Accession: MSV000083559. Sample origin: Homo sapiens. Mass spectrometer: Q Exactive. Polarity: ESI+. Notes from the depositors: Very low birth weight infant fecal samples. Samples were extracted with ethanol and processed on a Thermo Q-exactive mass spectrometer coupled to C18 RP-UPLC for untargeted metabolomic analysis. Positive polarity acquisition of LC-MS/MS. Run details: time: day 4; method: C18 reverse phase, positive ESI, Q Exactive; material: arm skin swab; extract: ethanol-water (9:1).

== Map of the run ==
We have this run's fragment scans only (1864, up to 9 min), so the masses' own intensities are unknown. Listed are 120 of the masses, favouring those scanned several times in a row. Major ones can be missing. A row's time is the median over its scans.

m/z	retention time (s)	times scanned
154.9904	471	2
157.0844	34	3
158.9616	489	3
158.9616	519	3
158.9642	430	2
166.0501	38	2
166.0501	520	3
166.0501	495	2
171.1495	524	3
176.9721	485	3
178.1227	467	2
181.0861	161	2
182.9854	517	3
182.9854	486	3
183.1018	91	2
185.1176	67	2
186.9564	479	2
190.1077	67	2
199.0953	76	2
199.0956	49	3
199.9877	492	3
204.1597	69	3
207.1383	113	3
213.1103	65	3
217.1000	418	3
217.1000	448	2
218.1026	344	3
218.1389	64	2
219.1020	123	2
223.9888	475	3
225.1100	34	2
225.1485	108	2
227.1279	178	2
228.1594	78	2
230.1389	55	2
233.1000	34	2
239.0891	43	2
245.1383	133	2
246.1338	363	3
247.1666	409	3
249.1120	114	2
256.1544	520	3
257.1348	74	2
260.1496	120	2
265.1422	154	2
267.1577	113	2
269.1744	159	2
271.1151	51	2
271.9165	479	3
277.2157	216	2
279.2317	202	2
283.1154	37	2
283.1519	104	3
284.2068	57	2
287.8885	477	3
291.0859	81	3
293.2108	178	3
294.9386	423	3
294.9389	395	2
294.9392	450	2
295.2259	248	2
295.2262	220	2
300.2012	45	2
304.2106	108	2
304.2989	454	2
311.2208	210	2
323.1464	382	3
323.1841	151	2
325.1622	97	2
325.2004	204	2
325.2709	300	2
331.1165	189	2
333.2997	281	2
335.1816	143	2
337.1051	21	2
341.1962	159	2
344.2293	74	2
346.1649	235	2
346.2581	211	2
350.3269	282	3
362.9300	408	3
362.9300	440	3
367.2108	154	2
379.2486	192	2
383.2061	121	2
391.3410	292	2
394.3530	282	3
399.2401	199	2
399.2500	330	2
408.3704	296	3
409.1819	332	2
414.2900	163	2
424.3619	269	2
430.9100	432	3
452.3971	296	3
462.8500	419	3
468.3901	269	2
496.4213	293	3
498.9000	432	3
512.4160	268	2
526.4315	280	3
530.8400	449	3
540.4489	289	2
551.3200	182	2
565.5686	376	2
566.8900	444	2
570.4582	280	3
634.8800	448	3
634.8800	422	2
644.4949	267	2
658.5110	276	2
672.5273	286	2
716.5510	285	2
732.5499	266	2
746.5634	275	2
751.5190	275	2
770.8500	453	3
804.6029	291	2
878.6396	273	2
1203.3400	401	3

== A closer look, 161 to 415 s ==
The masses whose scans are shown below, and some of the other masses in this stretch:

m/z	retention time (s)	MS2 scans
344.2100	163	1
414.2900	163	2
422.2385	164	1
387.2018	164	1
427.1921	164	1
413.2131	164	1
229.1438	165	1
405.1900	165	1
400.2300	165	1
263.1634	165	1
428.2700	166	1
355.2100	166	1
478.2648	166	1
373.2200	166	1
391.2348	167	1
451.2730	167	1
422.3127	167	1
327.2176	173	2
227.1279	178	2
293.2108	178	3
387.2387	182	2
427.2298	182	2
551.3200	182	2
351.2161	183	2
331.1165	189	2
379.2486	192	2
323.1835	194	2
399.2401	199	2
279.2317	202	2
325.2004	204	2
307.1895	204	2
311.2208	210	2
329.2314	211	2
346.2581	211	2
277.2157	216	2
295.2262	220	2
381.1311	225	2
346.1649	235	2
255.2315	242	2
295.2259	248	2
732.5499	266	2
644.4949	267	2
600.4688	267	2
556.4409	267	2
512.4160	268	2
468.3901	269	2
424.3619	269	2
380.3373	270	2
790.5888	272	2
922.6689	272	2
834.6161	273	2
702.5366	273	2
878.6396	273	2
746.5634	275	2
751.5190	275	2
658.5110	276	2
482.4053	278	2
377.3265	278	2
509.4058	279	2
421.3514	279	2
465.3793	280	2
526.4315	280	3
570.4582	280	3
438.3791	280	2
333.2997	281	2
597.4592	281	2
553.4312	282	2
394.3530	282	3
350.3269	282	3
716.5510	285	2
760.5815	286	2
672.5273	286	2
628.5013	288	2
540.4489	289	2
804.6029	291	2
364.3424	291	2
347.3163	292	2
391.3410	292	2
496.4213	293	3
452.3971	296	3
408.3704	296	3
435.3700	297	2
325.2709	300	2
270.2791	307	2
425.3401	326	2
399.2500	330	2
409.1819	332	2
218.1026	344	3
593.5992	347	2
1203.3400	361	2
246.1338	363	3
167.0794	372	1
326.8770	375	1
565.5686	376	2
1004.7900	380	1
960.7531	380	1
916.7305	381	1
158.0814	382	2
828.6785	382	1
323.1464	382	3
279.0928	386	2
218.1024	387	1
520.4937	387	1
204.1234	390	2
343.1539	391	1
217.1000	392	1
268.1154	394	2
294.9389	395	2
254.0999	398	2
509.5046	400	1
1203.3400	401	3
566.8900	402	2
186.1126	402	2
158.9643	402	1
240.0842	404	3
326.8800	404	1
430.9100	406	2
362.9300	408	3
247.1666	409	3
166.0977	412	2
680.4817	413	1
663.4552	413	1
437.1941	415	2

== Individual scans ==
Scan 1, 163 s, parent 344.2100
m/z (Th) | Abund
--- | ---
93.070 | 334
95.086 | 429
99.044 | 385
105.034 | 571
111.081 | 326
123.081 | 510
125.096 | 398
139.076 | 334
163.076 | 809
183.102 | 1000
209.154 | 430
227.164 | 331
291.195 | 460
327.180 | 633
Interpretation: Small ions: 95.086 C7H11+, 93.070 C7H9+.

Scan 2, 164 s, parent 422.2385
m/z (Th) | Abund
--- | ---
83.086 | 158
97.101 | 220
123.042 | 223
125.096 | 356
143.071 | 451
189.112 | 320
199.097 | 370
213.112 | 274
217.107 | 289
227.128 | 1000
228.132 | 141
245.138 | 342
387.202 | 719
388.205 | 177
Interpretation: Best ion formula, uncertain: C19H36NO9+.
Peaks:
  387.202 = C19H31O8+ (H2O + NH3 lost)
  245.138 = C12H21O5+ (C7H15NO4 lost)
  227.128 = C12H19O4+ (C7H17NO5 lost)
  217.107 = C10H17O5+
  213.112 = C11H17O4+
  199.097 = C10H15O4+
  189.112 = C9H17O4+
  143.071 = C7H11O3+
  125.096 = C8H13O+
  97.101 = C7H13+
  83.086 = C6H11+

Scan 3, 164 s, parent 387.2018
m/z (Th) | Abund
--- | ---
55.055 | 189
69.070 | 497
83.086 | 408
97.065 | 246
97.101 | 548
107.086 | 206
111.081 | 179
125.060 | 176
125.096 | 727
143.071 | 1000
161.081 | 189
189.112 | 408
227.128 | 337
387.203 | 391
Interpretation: Ion C19H31O8+, likely [M+H]+ of C19H30O8; structure open. Estimated probability 0.79.
Peaks:
  387.203 = C19H31O8+ (precursor)
  227.128 = C12H19O4+ (C7H12O4 lost)
  189.112 = C9H17O4+ (C10H14O4 lost)
  161.081 = C7H13O4+
  143.071 = C7H11O3+
  125.096 = C8H13O+
  125.060 = C7H9O2+
  111.081 = C7H11O+
  107.086 = C8H11+
  97.101 = C7H13+
  97.065 = C6H9O+
  83.086 = C6H11+
  69.070 = C5H9+
  55.055 = C4H7+

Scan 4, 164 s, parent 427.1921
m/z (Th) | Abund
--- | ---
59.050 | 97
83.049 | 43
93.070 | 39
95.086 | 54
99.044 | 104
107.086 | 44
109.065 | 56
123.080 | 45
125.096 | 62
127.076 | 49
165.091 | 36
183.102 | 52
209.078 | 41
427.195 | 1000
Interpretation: Tentative formulas, best first: C16H31N2O11+ 0.32. Small ions: 107.086 C8H11+, 95.086 C7H11+, 93.070 C7H9+, 59.050 C3H7O+.

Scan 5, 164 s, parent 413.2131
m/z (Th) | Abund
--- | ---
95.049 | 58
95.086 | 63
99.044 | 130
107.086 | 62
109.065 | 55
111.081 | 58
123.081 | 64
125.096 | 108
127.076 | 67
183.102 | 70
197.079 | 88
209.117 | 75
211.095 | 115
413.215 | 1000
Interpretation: Best ion formula, uncertain: C19H34NaO8+. This ion alone may not settle the call. Estimated probability 0.70.
Peaks:
  413.215 = C19H34NaO8+ (precursor)
  211.095 = C9H16NaO4+
  209.117 = C12H17O3+
  197.079 = C8H14NaO4+
  183.102 = C10H15O3+
  127.076 = C7H11O2+
  125.096 = C8H13O+
  123.081 = C8H11O+
  111.081 = C7H11O+
  109.065 = C7H9O+
  107.086 = C8H11+
  99.044 = C5H7O2+
  95.086 = C7H11+
  95.049 = C6H7O+

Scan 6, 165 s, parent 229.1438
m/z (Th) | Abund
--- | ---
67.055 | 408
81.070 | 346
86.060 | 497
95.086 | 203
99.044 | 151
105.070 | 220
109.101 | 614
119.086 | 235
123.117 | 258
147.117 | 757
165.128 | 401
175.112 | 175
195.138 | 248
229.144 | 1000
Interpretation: Tentatively the lipid FA 12:2;O2 (C12H20O4, [M+H]+). Estimated probability 0.67.
Peaks:
  229.144 = C12H21O4+ (precursor)
  175.112 = C12H15O+ (3 H2O lost)
  165.128 = C11H17O+ (CH2O2 + H2O lost)
  147.117 = C11H15+
  123.117 = C9H15+ (C3H6O4 lost)
  119.086 = C9H11+
  109.101 = C8H13+ (C4H8O4 lost)
  105.070 = C8H9+
  99.044 = C5H7O2+ (C7H14O2 lost)
  95.086 = C7H11+ (C5H10O4 lost)
  81.070 = C6H9+ (C6H12O4 lost)
  67.055 = C5H7+ (C7H14O4 lost)

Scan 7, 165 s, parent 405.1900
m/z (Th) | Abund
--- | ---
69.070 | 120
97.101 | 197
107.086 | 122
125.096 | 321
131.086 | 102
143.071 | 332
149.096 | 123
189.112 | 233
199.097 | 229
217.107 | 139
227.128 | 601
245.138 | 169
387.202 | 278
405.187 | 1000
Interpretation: Tentative formulas, best first: C22H29O7+ 0.51. If right, neutral C22H28O7, [M+H]+. Under C22H29O7+: fragments: 245.138 C12H21O5+, 227.128 C12H19O4+, 217.107 C10H17O5+, 199.097 C10H15O4+, 189.112 C9H17O4+, 149.096 C10H13O+, 143.071 C7H11O3+, 131.086 C10H11+, 125.096 C8H13O+, 107.086 C8H11+, 97.101 C7H13+, 69.070 C5H9+.

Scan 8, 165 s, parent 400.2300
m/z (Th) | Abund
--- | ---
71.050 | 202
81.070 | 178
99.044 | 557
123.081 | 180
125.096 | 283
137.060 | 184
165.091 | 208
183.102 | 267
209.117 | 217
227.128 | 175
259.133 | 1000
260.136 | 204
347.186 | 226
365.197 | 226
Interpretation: Ion C20H34NO7+, likely [M+NH4]+ of C20H30O7; structure open. Estimated probability 0.89.
Peaks:
  365.197 = C20H29O6+ (H2O + NH3 lost)
  347.186 = C20H27O5+ (2 H2O + NH3 lost)
  227.128 = C12H19O4+ (C8H15NO3 lost)
  209.117 = C12H17O3+ (C8H17NO4 lost)
  183.102 = C10H15O3+
  165.091 = C10H13O2+
  137.060 = C8H9O2+
  125.096 = C8H13O+
  123.081 = C8H11O+
  99.044 = C5H7O2+
  81.070 = C6H9+
  71.050 = C4H7O+

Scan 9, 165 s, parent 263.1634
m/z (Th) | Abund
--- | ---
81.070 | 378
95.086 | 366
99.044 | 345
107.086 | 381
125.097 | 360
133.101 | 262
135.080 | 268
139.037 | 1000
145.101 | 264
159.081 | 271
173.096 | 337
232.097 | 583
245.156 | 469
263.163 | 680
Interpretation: Ion formula C16H23O3+; adduct and structure open. Estimated probability 0.90.
Peaks:
  263.163 = C16H23O3+ (precursor)
  173.096 = C12H13O+ (C4H10O2 lost)
  159.081 = C11H11O+ (C5H12O2 lost)
  145.101 = C11H13+ (C5H10O3 lost)
  135.080 = C9H11O+ (C7H12O2 lost)
  133.101 = C10H13+ (C6H10O3 lost)
  125.097 = C8H13O+ (C8H10O2 lost)
  107.086 = C8H11+ (C8H12O3 lost)
  99.044 = C5H7O2+ (C11H16O lost)
  95.086 = C7H11+ (C9H12O3 lost)
  81.070 = C6H9+ (C10H14O3 lost)

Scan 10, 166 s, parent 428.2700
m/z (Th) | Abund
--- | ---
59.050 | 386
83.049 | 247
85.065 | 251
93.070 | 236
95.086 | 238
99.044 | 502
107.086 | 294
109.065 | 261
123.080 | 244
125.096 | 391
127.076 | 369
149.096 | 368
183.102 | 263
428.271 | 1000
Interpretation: Small ions: 149.096 C10H13O+, 107.086 C8H11+, 95.086 C7H11+, 93.070 C7H9+, 83.049 C5H7O+, 59.050 C3H7O+.

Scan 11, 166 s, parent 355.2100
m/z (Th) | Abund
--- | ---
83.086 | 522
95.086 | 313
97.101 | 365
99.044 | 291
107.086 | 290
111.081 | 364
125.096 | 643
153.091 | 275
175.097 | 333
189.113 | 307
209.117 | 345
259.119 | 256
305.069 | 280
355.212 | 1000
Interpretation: Best ion formula, uncertain: C19H31O6+. Estimated probability 0.81.
Peaks:
  355.212 = C19H31O6+ (precursor)
  259.119 = C12H19O6+ (C7H12 lost)
  209.117 = C12H17O3+ (C7H14O3 lost)
  189.113 = C9H17O4+ (C10H14O2 lost)
  175.097 = C8H15O4+ (C11H16O2 lost)
  153.091 = C9H13O2+
  125.096 = C8H13O+
  111.081 = C7H11O+
  107.086 = C8H11+
  99.044 = C5H7O2+
  97.101 = C7H13+
  95.086 = C7H11+
  83.086 = C6H11+

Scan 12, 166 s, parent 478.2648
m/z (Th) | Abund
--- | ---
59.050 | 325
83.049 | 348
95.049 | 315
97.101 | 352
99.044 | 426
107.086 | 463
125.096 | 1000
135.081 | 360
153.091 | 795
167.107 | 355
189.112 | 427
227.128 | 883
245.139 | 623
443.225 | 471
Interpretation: Tentative formulas, best first: C22H40NO10+ 0.67; C26H40NO5S+ 0.10. If right, neutral C22H36O10, [M+NH4]+. Under C22H40NO10+: assigned product ions: 245.139 C12H21O5+, 227.128 C12H19O4+, 189.112 C9H17O4+, 167.107 C10H15O2+, 153.091 C9H13O2+, 135.081 C9H11O+, 125.096 C8H13O+, 107.086 C8H11+, 99.044 C5H7O2+, 97.101 C7H13+, 95.049 C6H7O+, 83.049 C5H7O+, 59.050 C3H7O+.

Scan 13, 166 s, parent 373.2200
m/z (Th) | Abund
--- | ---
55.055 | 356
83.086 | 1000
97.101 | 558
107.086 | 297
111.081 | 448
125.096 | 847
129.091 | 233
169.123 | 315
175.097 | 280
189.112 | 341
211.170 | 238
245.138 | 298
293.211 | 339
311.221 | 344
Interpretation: Ion C19H33O7+, likely [M+H]+ of C19H32O7; structure open. Estimated probability 0.71.
Peaks:
  311.221 = C18H31O4+ (CH2O3 lost)
  293.211 = C18H29O3+ (CH4O4 lost)
  245.138 = C12H21O5+ (C7H12O2 lost)
  211.170 = C13H23O2+ (C6H10O5 lost)
  189.112 = C9H17O4+ (C10H16O3 lost)
  175.097 = C8H15O4+ (C11H18O3 lost)
  169.123 = C10H17O2+
  129.091 = C7H13O2+
  125.096 = C8H13O+
  111.081 = C7H11O+
  107.086 = C8H11+
  97.101 = C7H13+
  83.086 = C6H11+
  55.055 = C4H7+

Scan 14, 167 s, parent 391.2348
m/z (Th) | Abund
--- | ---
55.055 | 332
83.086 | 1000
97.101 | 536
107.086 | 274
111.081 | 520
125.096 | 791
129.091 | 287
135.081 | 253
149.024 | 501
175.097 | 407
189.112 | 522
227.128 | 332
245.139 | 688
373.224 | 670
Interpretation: Best ion formula, uncertain: C19H35O8+.
Peaks:
  373.224 = C19H33O7+ (H2O lost)
  245.139 = C12H21O5+ (C7H14O3 lost)
  227.128 = C12H19O4+ (C7H16O4 lost)
  189.112 = C9H17O4+
  175.097 = C8H15O4+
  149.024 = C8H5O3+
  135.081 = C9H11O+
  129.091 = C7H13O2+
  125.096 = C8H13O+
  111.081 = C7H11O+
  107.086 = C8H11+
  97.101 = C7H13+
  83.086 = C6H11+
  55.055 = C4H7+

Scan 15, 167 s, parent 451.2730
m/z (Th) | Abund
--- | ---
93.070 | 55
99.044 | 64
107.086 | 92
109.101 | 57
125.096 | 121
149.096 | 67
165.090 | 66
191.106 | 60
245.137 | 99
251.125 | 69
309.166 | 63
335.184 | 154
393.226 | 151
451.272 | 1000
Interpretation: Small ions: 109.101 C8H13+, 107.086 C8H11+, 93.070 C7H9+.

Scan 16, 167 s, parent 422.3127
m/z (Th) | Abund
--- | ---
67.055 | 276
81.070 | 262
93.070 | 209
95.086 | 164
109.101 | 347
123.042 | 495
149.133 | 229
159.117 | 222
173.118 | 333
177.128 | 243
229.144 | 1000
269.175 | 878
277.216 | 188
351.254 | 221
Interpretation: Probably MG 18:1;O3, C21H40O7, as [M+NH4]+. Estimated probability 0.73.
Peaks:
  351.254 = C21H35O4+
  277.216 = C18H29O2+
  229.144 = C12H21O4+
  177.128 = C12H17O+
  173.118 = C9H17O3+
  159.117 = C12H15+
  149.133 = C11H17+
  109.101 = C8H13+
  95.086 = C7H11+
  93.070 = C7H9+
  81.070 = C6H9+
  67.055 = C5H7+

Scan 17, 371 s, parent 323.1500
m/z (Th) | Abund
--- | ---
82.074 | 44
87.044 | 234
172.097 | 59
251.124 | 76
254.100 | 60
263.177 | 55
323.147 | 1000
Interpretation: Small ions: 172.097 C8H14NO3+, 87.044 C4H7O2+.

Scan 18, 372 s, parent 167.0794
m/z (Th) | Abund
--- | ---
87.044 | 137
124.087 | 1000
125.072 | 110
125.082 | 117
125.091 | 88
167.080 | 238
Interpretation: Small ions: 125.082 C5H9N4+, 125.072 C6H9N2O+, 87.044 C4H7O2+.

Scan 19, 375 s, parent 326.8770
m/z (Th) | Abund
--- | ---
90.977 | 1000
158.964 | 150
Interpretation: Likely salt cluster ion: C2H6O6Cl2Na4K+. Estimated probability 0.97.

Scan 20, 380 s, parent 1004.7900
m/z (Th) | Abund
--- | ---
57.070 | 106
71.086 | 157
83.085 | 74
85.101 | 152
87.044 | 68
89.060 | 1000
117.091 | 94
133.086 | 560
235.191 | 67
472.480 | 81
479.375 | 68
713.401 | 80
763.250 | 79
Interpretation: Small ions: 133.086 C6H13O3+, 89.060 C4H9O2+, 87.044 C4H7O2+, 85.101 C6H13+, 83.085 C6H11+, 71.086 C5H11+, 57.070 C4H9+. Commonly read as 133.086 (polyethylene glycol unit), 89.060 (polyethylene glycol unit), though other structures fit.

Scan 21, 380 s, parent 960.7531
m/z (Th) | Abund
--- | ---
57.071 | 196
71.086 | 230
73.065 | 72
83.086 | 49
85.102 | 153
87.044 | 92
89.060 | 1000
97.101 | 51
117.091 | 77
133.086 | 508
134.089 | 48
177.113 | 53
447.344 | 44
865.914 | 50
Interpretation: Ion C50H106NO15+, likely [M+NH4]+ of C50H102O15; structure open. Estimated probability 0.89.
Chance of each structure for C50H102O15 [M+NH4]+:
  0.15 CCCCCCCCCCCCCCCCCCCCCCOCCOCCOCCOCCOCCOCCOCCOCCOCCOCCOCCOCCOCCOCCO (in silico)
  0.85 other
Peaks:
  177.113 = C8H17O4+
  133.086 = C6H13O3+
  117.091 = C6H13O2+
  97.101 = C7H13+
  89.060 = C4H9O2+
  87.044 = C4H7O2+
  85.102 = C6H13+
  83.086 = C6H11+
  73.065 = C4H9O+
  71.086 = C5H11+
  57.071 = C4H9+

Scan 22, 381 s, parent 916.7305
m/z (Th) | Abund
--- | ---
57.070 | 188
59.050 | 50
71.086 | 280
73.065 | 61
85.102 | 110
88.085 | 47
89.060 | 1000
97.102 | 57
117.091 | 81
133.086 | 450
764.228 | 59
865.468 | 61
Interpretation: Small ions: 97.102 C7H13+, 89.060 C4H9O2+, 85.102 C6H13+, 73.065 C4H9O+, 71.086 C5H11+, 59.050 C3H7O+, 57.070 C4H9+. Commonly read as 89.060 (polyethylene glycol unit), though other structures fit.

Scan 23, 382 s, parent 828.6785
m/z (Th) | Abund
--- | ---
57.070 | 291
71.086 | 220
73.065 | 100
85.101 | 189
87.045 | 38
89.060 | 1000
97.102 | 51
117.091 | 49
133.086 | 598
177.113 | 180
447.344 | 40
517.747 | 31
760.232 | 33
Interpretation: Best ion formula, uncertain: C44H94NO12+. Estimated probability 0.69.
Chance of each structure for C44H90O12 [M+NH4]+:
  0.17 CCCCCCCCCCCCCCCCCCCCCCOCCOCCOCCOCCOCCOCCOCCOCCOCCOCCOCCO (in silico)
  0.83 other
Peaks:
  117.091 = C6H13O2+
  97.102 = C7H13+
  85.101 = C6H13+
  73.065 = C4H9O+
  71.086 = C5H11+
  57.070 = C4H9+

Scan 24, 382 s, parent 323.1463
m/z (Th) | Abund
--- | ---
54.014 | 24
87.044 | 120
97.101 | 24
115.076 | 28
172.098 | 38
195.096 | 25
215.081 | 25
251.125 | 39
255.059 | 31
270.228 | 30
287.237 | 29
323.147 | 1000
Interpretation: Best ion formula, uncertain: C15H24NaO6+. This scan alone may not settle the call. Estimated probability 0.69.
Peaks:
  323.147 = C15H24NaO6+ (precursor)
  251.125 = C12H20NaO4+ (C3H4O2 lost)
  115.076 = C6H11O2+
  97.101 = C7H13+
  87.044 = C4H7O2+

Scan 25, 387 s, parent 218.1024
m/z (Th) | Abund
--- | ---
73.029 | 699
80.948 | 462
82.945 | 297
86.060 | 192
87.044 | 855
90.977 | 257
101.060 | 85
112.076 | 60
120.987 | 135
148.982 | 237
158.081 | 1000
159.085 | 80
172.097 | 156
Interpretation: Ion C9H16NO5+, likely [M+H]+ of C9H15NO5; structure open. Estimated probability 0.82.
Chance of each structure for C9H15NO5 [M+H]+:
  0.11 2-[2-acetyloxyethyl(formyl)amino]ethyl acetate, CC(=O)OCCN(C=O)CCOC(C)=O
  0.89 other
Peaks:
  172.097 = C8H14NO3+ (CH2O2 lost)
  158.081 = C7H12NO3+ (C2H4O2 lost)
  112.076 = C6H10NO+ (C3H6O4 lost)
  101.060 = C5H9O2+ (C4H7NO3 lost)
  87.044 = C4H7O2+ (C5H9NO3 lost)
  86.060 = C4H8NO+ (C5H8O4 lost)
  73.029 = C3H5O2+ (C6H11NO3 lost)

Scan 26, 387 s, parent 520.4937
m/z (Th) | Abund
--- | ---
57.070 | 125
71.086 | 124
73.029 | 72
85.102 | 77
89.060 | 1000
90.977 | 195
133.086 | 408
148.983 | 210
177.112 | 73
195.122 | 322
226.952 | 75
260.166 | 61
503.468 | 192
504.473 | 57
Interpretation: [M+NH4]+ of C30H62O5; a weak lead is 2-[2-[2-(2-docosoxyethoxy)ethoxy]ethoxy]ethanol, CCCCCCCCCCCCCCCCCCCCCCOCCOCCOCCOCCO or something close to it. Estimated probability 0.56. Class: Organooxygen compounds.
Peaks:
  503.468 = C30H63O5+ (NH3 lost)
  195.122 = C8H19O5+
  85.102 = C6H13+
  73.029 = C3H5O2+
  71.086 = C5H11+
  57.070 = C4H9+

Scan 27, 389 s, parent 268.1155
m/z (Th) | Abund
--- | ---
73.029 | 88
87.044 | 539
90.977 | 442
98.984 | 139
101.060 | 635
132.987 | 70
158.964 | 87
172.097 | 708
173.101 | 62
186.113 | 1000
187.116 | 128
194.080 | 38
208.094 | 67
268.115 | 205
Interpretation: Ion C11H19NNaO5+, likely [M+Na]+ of C11H19NO5; structure open. Estimated probability 0.83. Class: Carboxylic acids and derivatives. This ion alone may not settle the call.
Peaks:
  268.115 = C11H19NNaO5+ (precursor)
  208.094 = C9H15NNaO3+ (C2H4O2 lost)
  186.113 = C9H16NO3+ (C2H3NaO2 lost)
  172.097 = C8H14NO3+ (C3H5NaO2 lost)
  101.060 = C5H9O2+ (C6H10NNaO3 lost)
  87.044 = C4H7O2+ (C7H12NNaO3 lost)
  73.029 = C3H5O2+ (C8H14NNaO3 lost)

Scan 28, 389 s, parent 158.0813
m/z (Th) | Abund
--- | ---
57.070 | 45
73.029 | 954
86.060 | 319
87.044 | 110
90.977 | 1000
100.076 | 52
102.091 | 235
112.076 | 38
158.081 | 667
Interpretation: Best ion formula, uncertain: C7H12NO3+. Estimated probability 0.81.
Peaks:
  158.081 = C7H12NO3+ (precursor)
  102.091 = C5H12NO+ (C2O2 lost)
  100.076 = C5H10NO+ (C2H2O2 lost)
  87.044 = C4H7O2+ (C3H5NO lost)
  86.060 = C4H8NO+ (C3H4O2 lost)
  73.029 = C3H5O2+ (C4H7NO lost)
  57.070 = C4H9+ (C3H3NO3 lost)

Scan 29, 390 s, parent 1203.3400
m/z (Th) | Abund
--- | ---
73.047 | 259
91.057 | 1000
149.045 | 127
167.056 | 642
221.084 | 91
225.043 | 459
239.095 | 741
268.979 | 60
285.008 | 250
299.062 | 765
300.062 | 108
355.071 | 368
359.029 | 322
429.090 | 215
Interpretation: Reads as siloxane background ion. Estimated probability 0.95.

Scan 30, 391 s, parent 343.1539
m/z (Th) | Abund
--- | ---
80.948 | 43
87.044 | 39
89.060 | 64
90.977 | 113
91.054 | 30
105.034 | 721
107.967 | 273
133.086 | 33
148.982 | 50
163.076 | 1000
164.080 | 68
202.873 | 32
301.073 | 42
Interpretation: [M+H]+ of C20H22O5; best candidate, uncertain: Di(propylene glycol) dibenzoate, CC(COCC(C)OC(=O)c1ccccc1)OC(=O)c1ccccc1. Estimated probability 0.59. Class: Benzene and substituted derivatives.
Chance of each structure for C20H22O5 [M+H]+:
  0.59 Di(propylene glycol) dibenzoate, CC(COCC(C)OC(=O)c1ccccc1)OC(=O)c1ccccc1
  0.11 2-(2-benzoyloxypropoxy)propyl benzoate, CC(COC(=O)c1ccccc1)OCC(C)OC(=O)c1ccccc1
  0.10 3-(3-benzoyloxypropoxy)propyl benzoate, O=C(OCCCOCCCOC(=O)c1ccccc1)c1ccccc1
  0.09 2-(1-benzoyloxypropan-2-yloxy)propyl benzoate, CC(COC(=O)c1ccccc1)OC(C)COC(=O)c1ccccc1
  0.11 other
Peaks:
  163.076 = C10H11O2+ (C10H12O3 lost)
  105.034 = C7H5O+

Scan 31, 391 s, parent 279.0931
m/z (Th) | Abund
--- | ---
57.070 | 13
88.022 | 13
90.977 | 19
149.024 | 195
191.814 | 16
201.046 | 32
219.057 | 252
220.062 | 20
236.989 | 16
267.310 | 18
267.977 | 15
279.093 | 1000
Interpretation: Ion formula C18H16OP+; adduct and structure open. This scan alone may not settle the call.

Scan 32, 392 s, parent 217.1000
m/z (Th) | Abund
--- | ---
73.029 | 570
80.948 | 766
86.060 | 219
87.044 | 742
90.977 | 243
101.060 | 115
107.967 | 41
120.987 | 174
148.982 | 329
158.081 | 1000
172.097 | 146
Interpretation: Small ions: 87.044 C4H7O2+, 86.060 C4H8NO+, 73.029 C3H5O2+.

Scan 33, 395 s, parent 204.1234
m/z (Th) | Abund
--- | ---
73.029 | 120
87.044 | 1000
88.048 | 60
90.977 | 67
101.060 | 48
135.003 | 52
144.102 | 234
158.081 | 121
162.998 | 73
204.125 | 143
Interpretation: Best ion formula, uncertain: C9H18NO4+. Estimated probability 0.74.
Peaks:
  204.125 = C9H18NO4+ (precursor)
  158.081 = C7H12NO3+ (C2H6O lost)
  144.102 = C7H14NO2+ (C2H4O2 lost)
  101.060 = C5H9O2+ (C4H9NO2 lost)
  87.044 = C4H7O2+ (C5H11NO2 lost)
  73.029 = C3H5O2+ (C6H13NO2 lost)

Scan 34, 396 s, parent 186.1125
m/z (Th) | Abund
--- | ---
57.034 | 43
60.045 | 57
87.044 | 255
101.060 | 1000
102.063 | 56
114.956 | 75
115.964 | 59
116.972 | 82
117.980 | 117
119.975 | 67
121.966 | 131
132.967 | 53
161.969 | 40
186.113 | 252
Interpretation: Best ion formula, uncertain: C9H16NO3+. Estimated probability 0.63.
Peaks:
  186.113 = C9H16NO3+ (precursor)
  101.060 = C5H9O2+ (C4H7NO lost)
  87.044 = C4H7O2+ (C5H9NO lost)
  60.045 = C2H6NO+ (C7H10O2 lost)
  57.034 = C3H5O+ (C6H11NO2 lost)

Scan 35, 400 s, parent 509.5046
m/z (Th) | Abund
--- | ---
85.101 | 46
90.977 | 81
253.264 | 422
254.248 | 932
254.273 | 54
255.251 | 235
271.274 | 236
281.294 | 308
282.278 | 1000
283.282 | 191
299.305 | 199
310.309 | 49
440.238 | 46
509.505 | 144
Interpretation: Likely N-[2-(tetradecanoylamino)ethyl]hexadecanamide, CCCCCCCCCCCCCCCC(=O)NCCNC(=O)CCCCCCCCCCCCC or a close isomer (C32H64N2O2, [M+H]+). Estimated probability 0.77.
Peaks:
  509.505 = C32H65N2O2+ (precursor)
  299.305 = C18H39N2O+
  282.278 = C18H36NO+
  281.294 = C18H37N2+
  271.274 = C16H35N2O+
  254.248 = C16H32NO+
  253.264 = C16H33N2+
  85.101 = C6H13+

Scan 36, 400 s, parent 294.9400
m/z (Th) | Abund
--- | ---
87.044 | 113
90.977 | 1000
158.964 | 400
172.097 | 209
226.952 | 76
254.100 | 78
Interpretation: Reads as salt cluster ion. Estimated probability 0.80.

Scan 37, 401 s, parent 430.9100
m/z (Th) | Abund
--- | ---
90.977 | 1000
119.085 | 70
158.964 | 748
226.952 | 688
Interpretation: Reads as salt cluster ion. Estimated probability 0.80.

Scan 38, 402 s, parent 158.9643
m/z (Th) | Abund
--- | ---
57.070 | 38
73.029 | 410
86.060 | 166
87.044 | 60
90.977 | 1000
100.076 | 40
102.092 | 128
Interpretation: No annotation.

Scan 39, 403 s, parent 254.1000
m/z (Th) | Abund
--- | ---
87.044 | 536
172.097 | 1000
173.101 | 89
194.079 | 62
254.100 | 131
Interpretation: [M+Na]+ of C10H17NO5; best candidate, uncertain: 2-[acetyl(2-acetyloxyethyl)amino]ethyl acetate, CC(=O)OCCN(CCOC(C)=O)C(C)=O. Estimated probability 0.65. Class: Carboxylic acids and derivatives.
Chance of each structure for C10H17NO5 [M+Na]+:
  0.65 2-[acetyl(2-acetyloxyethyl)amino]ethyl acetate, CC(=O)OCCN(CCOC(C)=O)C(C)=O
  0.35 other
Peaks:
  254.100 = C10H17NNaO5+ (precursor)
  194.079 = C8H13NNaO3+ (C2H4O2 lost)
  172.097 = C8H14NO3+ (C2H3NaO2 lost)
  87.044 = C4H7O2+ (C6H10NNaO3 lost)

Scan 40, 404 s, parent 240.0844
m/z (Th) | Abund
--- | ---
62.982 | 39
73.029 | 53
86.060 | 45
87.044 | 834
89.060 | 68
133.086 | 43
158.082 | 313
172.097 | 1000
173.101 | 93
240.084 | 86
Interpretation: Ion C9H15NNaO5+, likely [M+Na]+ of C9H15NO5; structure open. This ion alone may not settle the call. Estimated probability 0.77.
Peaks:
  240.084 = C9H15NNaO5+ (precursor)
  172.097 = C8H14NO3+ (CHNaO2 lost)
  158.082 = C7H12NO3+ (C2H3NaO2 lost)
  133.086 = C6H13O3+ (C3H2NNaO2 lost)
  89.060 = C4H9O2+ (C5H6NNaO3 lost)
  87.044 = C4H7O2+ (C5H8NNaO3 lost)
  86.060 = C4H8NO+ (C5H7NaO4 lost)
  73.029 = C3H5O2+ (C6H10NNaO3 lost)

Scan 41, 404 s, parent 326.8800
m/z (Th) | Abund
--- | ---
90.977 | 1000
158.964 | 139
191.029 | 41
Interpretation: Reads as inorganic or metal-containing ion. This scan alone may not settle the call. Estimated probability 0.76.

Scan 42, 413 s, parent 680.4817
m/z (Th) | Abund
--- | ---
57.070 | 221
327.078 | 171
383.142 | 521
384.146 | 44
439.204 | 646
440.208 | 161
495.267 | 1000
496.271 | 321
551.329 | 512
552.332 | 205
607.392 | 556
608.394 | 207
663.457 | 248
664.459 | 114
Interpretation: Likely Tris(2,4-di-tert-butylphenyl)phosphate, CC(C)(C)c1ccc(OP(=O)(Oc2ccc(C(C)(C)C)cc2C(C)(C)C)Oc2ccc(C(C)(C)C)cc2C(C)(C)C)c(C(C)(C)C)c1 (C42H63O4P, [M+NH4]+). Estimated probability 0.86. Class: Organic phosphoric acids and derivatives.
Chance of each structure for C42H63O4P [M+NH4]+:
  0.86 Tris(2,4-di-tert-butylphenyl)phosphate, CC(C)(C)c1ccc(OP(=O)(Oc2ccc(C(C)(C)C)cc2C(C)(C)C)Oc2ccc(C(C)(C)C)cc2C(C)(C)C)c(C(C)(C)C)c1
  0.14 other
Peaks:
  663.457 = C42H64O4P+ (NH3 lost)
  607.392 = C38H56O4P+ (C4H11N lost)
  551.329 = C34H48O4P+ (C8H19N lost)
  495.267 = C30H40O4P+ (C12H27N lost)
  439.204 = C26H32O4P+
  383.142 = C22H24O4P+
  327.078 = C18H16O4P+
  57.070 = C4H9+ (piece *C(C)(C)C)

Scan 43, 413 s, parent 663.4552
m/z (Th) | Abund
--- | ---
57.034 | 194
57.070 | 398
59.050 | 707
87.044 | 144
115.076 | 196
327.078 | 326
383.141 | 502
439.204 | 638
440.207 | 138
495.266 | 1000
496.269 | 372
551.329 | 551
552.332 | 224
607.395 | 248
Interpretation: Elutes with scan 42, and the two masses fit one molecule, C42H63O4P, as [M+NH4]+ there and [M+H]+ here. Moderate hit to Tris(2,4-di-tert-butylphenyl)phosphate, CC(C)(C)c1ccc(OP(=O)(Oc2ccc(C(C)(C)C)cc2C(C)(C)C)Oc2ccc(C(C)(C)C)cc2C(C)(C)C)c(C(C)(C)C)c1; C42H63O4P as [M+H]+. The formula is firmer than the structure. Compound class: Organic acids and derivatives > Organic phosphoric acids and derivatives.
Peaks:
  607.395 = C38H56O4P+ (C4H8 lost)
  551.329 = C34H48O4P+ (C8H16 lost)
  495.266 = C30H40O4P+ (C12H24 lost)
  439.204 = C26H32O4P+
  383.141 = C22H24O4P+
  327.078 = C18H16O4P+

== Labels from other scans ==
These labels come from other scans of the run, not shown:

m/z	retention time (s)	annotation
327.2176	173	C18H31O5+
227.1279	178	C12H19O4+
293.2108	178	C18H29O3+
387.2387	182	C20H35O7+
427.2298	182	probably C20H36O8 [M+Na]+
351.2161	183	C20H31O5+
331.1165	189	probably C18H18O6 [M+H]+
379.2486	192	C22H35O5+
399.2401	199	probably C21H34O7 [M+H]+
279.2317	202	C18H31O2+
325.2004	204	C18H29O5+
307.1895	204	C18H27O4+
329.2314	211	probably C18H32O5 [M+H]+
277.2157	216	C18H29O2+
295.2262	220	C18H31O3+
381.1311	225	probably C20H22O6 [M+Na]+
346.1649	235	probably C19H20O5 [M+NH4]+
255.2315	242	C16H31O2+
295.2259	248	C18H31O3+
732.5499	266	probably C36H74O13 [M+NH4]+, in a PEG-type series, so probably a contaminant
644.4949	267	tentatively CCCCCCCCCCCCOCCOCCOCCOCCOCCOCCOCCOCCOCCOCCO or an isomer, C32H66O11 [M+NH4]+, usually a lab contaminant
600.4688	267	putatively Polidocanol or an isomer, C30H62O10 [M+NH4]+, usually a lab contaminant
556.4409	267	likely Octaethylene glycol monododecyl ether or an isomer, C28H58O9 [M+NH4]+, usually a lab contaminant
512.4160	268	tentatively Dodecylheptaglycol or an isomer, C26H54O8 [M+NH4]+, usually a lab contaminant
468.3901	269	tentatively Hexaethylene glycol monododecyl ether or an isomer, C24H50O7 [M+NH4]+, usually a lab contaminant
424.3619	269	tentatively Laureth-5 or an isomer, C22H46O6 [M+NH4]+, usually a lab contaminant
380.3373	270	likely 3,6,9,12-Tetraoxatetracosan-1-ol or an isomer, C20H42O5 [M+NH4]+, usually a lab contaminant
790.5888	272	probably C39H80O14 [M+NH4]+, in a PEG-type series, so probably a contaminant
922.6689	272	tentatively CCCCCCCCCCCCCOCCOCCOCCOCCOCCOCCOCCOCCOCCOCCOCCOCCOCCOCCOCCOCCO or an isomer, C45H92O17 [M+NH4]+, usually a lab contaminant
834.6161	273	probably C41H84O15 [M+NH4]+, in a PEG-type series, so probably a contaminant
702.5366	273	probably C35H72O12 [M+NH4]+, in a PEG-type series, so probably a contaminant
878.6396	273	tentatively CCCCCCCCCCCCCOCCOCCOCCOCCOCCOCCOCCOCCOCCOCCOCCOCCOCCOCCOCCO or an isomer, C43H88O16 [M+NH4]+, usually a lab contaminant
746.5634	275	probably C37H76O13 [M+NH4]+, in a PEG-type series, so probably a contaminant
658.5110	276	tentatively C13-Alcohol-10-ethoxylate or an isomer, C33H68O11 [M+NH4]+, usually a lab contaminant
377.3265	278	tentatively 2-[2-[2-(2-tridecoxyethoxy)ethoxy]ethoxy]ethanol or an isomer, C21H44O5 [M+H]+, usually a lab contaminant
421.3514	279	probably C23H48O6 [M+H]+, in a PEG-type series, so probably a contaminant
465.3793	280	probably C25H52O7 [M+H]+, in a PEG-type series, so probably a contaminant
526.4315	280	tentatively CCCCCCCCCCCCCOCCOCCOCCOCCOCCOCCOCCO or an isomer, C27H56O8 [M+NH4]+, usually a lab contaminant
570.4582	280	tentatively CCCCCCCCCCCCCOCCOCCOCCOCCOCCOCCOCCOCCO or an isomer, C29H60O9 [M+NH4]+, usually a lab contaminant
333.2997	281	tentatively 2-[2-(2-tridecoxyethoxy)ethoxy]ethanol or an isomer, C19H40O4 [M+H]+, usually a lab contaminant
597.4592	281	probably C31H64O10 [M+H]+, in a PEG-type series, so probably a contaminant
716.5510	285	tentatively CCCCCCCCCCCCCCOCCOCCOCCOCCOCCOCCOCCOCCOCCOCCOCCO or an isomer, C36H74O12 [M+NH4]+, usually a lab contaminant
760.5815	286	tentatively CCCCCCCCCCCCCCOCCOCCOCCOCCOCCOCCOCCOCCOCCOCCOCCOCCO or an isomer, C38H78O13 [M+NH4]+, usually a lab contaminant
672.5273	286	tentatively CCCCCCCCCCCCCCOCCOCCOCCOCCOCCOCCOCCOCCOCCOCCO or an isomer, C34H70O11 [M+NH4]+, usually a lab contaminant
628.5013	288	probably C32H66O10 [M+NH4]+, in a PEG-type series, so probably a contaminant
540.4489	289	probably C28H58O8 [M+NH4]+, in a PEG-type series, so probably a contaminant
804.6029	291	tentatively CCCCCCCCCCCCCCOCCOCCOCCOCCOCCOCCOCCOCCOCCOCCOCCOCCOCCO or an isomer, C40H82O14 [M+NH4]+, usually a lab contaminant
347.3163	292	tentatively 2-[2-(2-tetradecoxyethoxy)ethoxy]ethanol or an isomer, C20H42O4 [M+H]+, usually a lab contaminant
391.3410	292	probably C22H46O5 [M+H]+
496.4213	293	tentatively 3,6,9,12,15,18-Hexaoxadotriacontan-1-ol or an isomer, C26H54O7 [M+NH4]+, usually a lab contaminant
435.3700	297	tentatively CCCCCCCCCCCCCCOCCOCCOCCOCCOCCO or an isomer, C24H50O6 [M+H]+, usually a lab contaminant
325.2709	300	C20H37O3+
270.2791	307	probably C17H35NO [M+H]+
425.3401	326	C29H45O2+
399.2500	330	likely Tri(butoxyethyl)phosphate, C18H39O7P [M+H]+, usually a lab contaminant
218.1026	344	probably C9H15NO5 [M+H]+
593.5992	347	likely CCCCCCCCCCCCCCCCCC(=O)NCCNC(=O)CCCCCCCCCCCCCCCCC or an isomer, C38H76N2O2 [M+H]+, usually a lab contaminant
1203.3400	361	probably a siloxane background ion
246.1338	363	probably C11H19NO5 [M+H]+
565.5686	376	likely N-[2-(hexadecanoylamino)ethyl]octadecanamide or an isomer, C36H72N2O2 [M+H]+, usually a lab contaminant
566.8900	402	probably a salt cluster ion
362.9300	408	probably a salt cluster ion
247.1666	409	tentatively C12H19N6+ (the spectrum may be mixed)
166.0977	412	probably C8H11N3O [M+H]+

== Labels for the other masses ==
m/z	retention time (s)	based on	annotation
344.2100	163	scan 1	no label
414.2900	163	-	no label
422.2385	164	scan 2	tentatively C19H36NO9+
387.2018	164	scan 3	probably C19H30O8 [M+H]+
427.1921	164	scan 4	no label
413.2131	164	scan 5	tentatively C19H34NaO8+
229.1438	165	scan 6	tentatively FA 12:2;O2, C12H20O4 [M+H]+
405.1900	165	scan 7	no label
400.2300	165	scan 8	probably C20H30O7 [M+NH4]+
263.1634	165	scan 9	C16H23O3+
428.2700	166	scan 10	no label
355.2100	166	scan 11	tentatively C19H31O6+
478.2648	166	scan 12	no label
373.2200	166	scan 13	probably C19H32O7 [M+H]+
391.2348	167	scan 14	tentatively C19H35O8+
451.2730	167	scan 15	no label
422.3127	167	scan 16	likely MG 18:1;O3, C21H40O7 [M+NH4]+
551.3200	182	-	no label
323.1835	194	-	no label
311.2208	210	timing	probably [M+H-H2O]+ of the molecule that gives 329.2314 (C18H32O5)
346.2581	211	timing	probably [M+NH4]+ of the molecule that gives 329.2314 (C18H32O5)
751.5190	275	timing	probably [M+Na]+ of the molecule that gives 746.5634 (C37H76O13), in a PEG-type series, so probably a contaminant
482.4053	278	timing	probably [M+NH4]+ of the molecule that gives 465.3793 (C25H52O7), in a PEG-type series, so probably a contaminant
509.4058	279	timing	probably [M+H]+ of the molecule that gives 526.4315 (tentatively CCCCCCCCCCCCCOCCOCCOCCOCCOCCOCCOCCO or an isomer), usually a lab contaminant
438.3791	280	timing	probably [M+NH4]+ of the molecule that gives 421.3514 (C23H48O6), in a PEG-type series, so probably a contaminant
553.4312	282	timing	probably [M+H]+ of the molecule that gives 570.4582 (tentatively CCCCCCCCCCCCCOCCOCCOCCOCCOCCOCCOCCOCCO or an isomer), usually a lab contaminant
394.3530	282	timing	probably [M+NH4]+ of the molecule that gives 377.3265 (C21H44O5), usually a lab contaminant
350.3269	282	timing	probably [M+NH4]+ of the molecule that gives 333.2997 (tentatively 2-[2-(2-tridecoxyethoxy)ethoxy]ethanol or an isomer), usually a lab contaminant
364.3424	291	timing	probably [M+NH4]+ of the molecule that gives 347.3163 (tentatively 2-[2-(2-tetradecoxyethoxy)ethoxy]ethanol or an isomer), usually a lab contaminant
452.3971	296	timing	probably [M+NH4]+ of the molecule that gives 435.3700 (tentatively CCCCCCCCCCCCCCOCCOCCOCCOCCOCCO or an isomer), usually a lab contaminant
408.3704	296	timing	probably [M+NH4]+ of the molecule that gives 391.3410 (C22H46O5)
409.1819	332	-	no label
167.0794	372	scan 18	no label
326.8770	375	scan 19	probably a salt cluster ion
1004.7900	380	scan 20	no label
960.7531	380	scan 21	probably C50H102O15 [M+NH4]+
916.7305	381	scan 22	no label
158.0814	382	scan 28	tentatively C7H12NO3+
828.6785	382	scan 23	tentatively C44H94NO12+
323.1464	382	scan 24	tentatively C15H24NaO6+
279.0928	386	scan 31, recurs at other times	probably C18H16OP+ (perhaps background, or a peak's tail)
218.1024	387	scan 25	probably C9H15NO5 [M+H]+
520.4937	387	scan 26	tentatively 2-[2-[2-(2-docosoxyethoxy)ethoxy]ethoxy]ethanol or an isomer, C30H62O5 [M+NH4]+, usually a lab contaminant
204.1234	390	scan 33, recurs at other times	tentatively C9H18NO4+ (perhaps background, or a peak's tail)
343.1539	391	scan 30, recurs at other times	tentatively Di(propylene glycol) dibenzoate, C20H22O5 [M+H]+, usually a lab contaminant (perhaps background, or a peak's tail)
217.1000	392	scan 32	no label
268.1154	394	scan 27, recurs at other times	probably C11H19NO5 [M+Na]+ (perhaps background, or a peak's tail)
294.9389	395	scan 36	probably a salt cluster ion
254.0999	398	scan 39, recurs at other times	tentatively 2-[acetyl(2-acetyloxyethyl)amino]ethyl acetate, C10H17NO5 [M+Na]+, usually a lab contaminant (perhaps background, or a peak's tail)
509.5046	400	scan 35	likely N-[2-(tetradecanoylamino)ethyl]hexadecanamide or an isomer, C32H64N2O2 [M+H]+, usually a lab contaminant
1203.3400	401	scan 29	probably a siloxane background ion
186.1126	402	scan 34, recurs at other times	tentatively C9H16NO3+ (perhaps background, or a peak's tail)
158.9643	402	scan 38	no label
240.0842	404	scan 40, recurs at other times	probably C9H15NO5 [M+Na]+ (perhaps background, or a peak's tail)
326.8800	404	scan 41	probably an inorganic or metal-containing ion
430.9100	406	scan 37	probably a salt cluster ion
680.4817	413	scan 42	likely Tris(2,4-di-tert-butylphenyl)phosphate, C42H63O4P [M+NH4]+, usually a lab contaminant
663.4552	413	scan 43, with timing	probably [M+H]+ of the molecule that gives 680.4817 (likely Tris(2,4-di-tert-butylphenyl)phosphate), usually a lab contaminant
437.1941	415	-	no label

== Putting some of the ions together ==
- At 211 s, 3 masses probably come from one molecule, C18H32O5: 329.2314 [M+H]+, 346.2581 [M+NH4]+ and 311.2208 [M+H-H2O]+.
- At 275 s, 2 masses probably come from one molecule, C37H76O13, in a PEG-type series, so probably a contaminant: 746.5634 [M+NH4]+ and 751.5190 [M+Na]+.
- At 278 s, 2 masses probably come from one molecule, tentatively 2-[2-[2-(2-tridecoxyethoxy)ethoxy]ethoxy]ethanol or an isomer (C21H44O5), usually a lab contaminant: 377.3265 [M+H]+ and 394.3530 [M+NH4]+.
- At 279 s, 2 masses probably come from one molecule, C23H48O6, in a PEG-type series, so probably a contaminant: 421.3514 [M+H]+ and 438.3791 [M+NH4]+.
- At 280 s, 2 masses probably come from one molecule, C25H52O7, in a PEG-type series, so probably a contaminant: 465.3793 [M+H]+ and 482.4053 [M+NH4]+.
- At 280 s, 2 masses probably come from one molecule, tentatively CCCCCCCCCCCCCOCCOCCOCCOCCOCCOCCOCCO or an isomer (C27H56O8), usually a lab contaminant: 526.4315 [M+NH4]+ and 509.4058 [M+H]+.
- At 280 s, 2 masses probably come from one molecule, tentatively CCCCCCCCCCCCCOCCOCCOCCOCCOCCOCCOCCOCCO or an isomer (C29H60O9), usually a lab contaminant: 570.4582 [M+NH4]+ and 553.4312 [M+H]+.
- At 281 s, 2 masses probably come from one molecule, tentatively 2-[2-(2-tridecoxyethoxy)ethoxy]ethanol or an isomer (C19H40O4), usually a lab contaminant: 333.2997 [M+H]+ and 350.3269 [M+NH4]+.
- At 292 s, 2 masses probably come from one molecule, tentatively 2-[2-(2-tetradecoxyethoxy)ethoxy]ethanol or an isomer (C20H42O4), usually a lab contaminant: 347.3163 [M+H]+ and 364.3424 [M+NH4]+.
- At 292 s, 2 masses probably come from one molecule, C22H46O5: 391.3410 [M+H]+ and 408.3704 [M+NH4]+.
- At 297 s, 2 masses probably come from one molecule, tentatively CCCCCCCCCCCCCCOCCOCCOCCOCCOCCO or an isomer (C24H50O6), usually a lab contaminant: 435.3700 [M+H]+ and 452.3971 [M+NH4]+.
- At 413 s, 2 masses probably come from one molecule, likely Tris(2,4-di-tert-butylphenyl)phosphate (C42H63O4P), usually a lab contaminant: 680.4817 [M+NH4]+ and 663.4552 [M+H]+.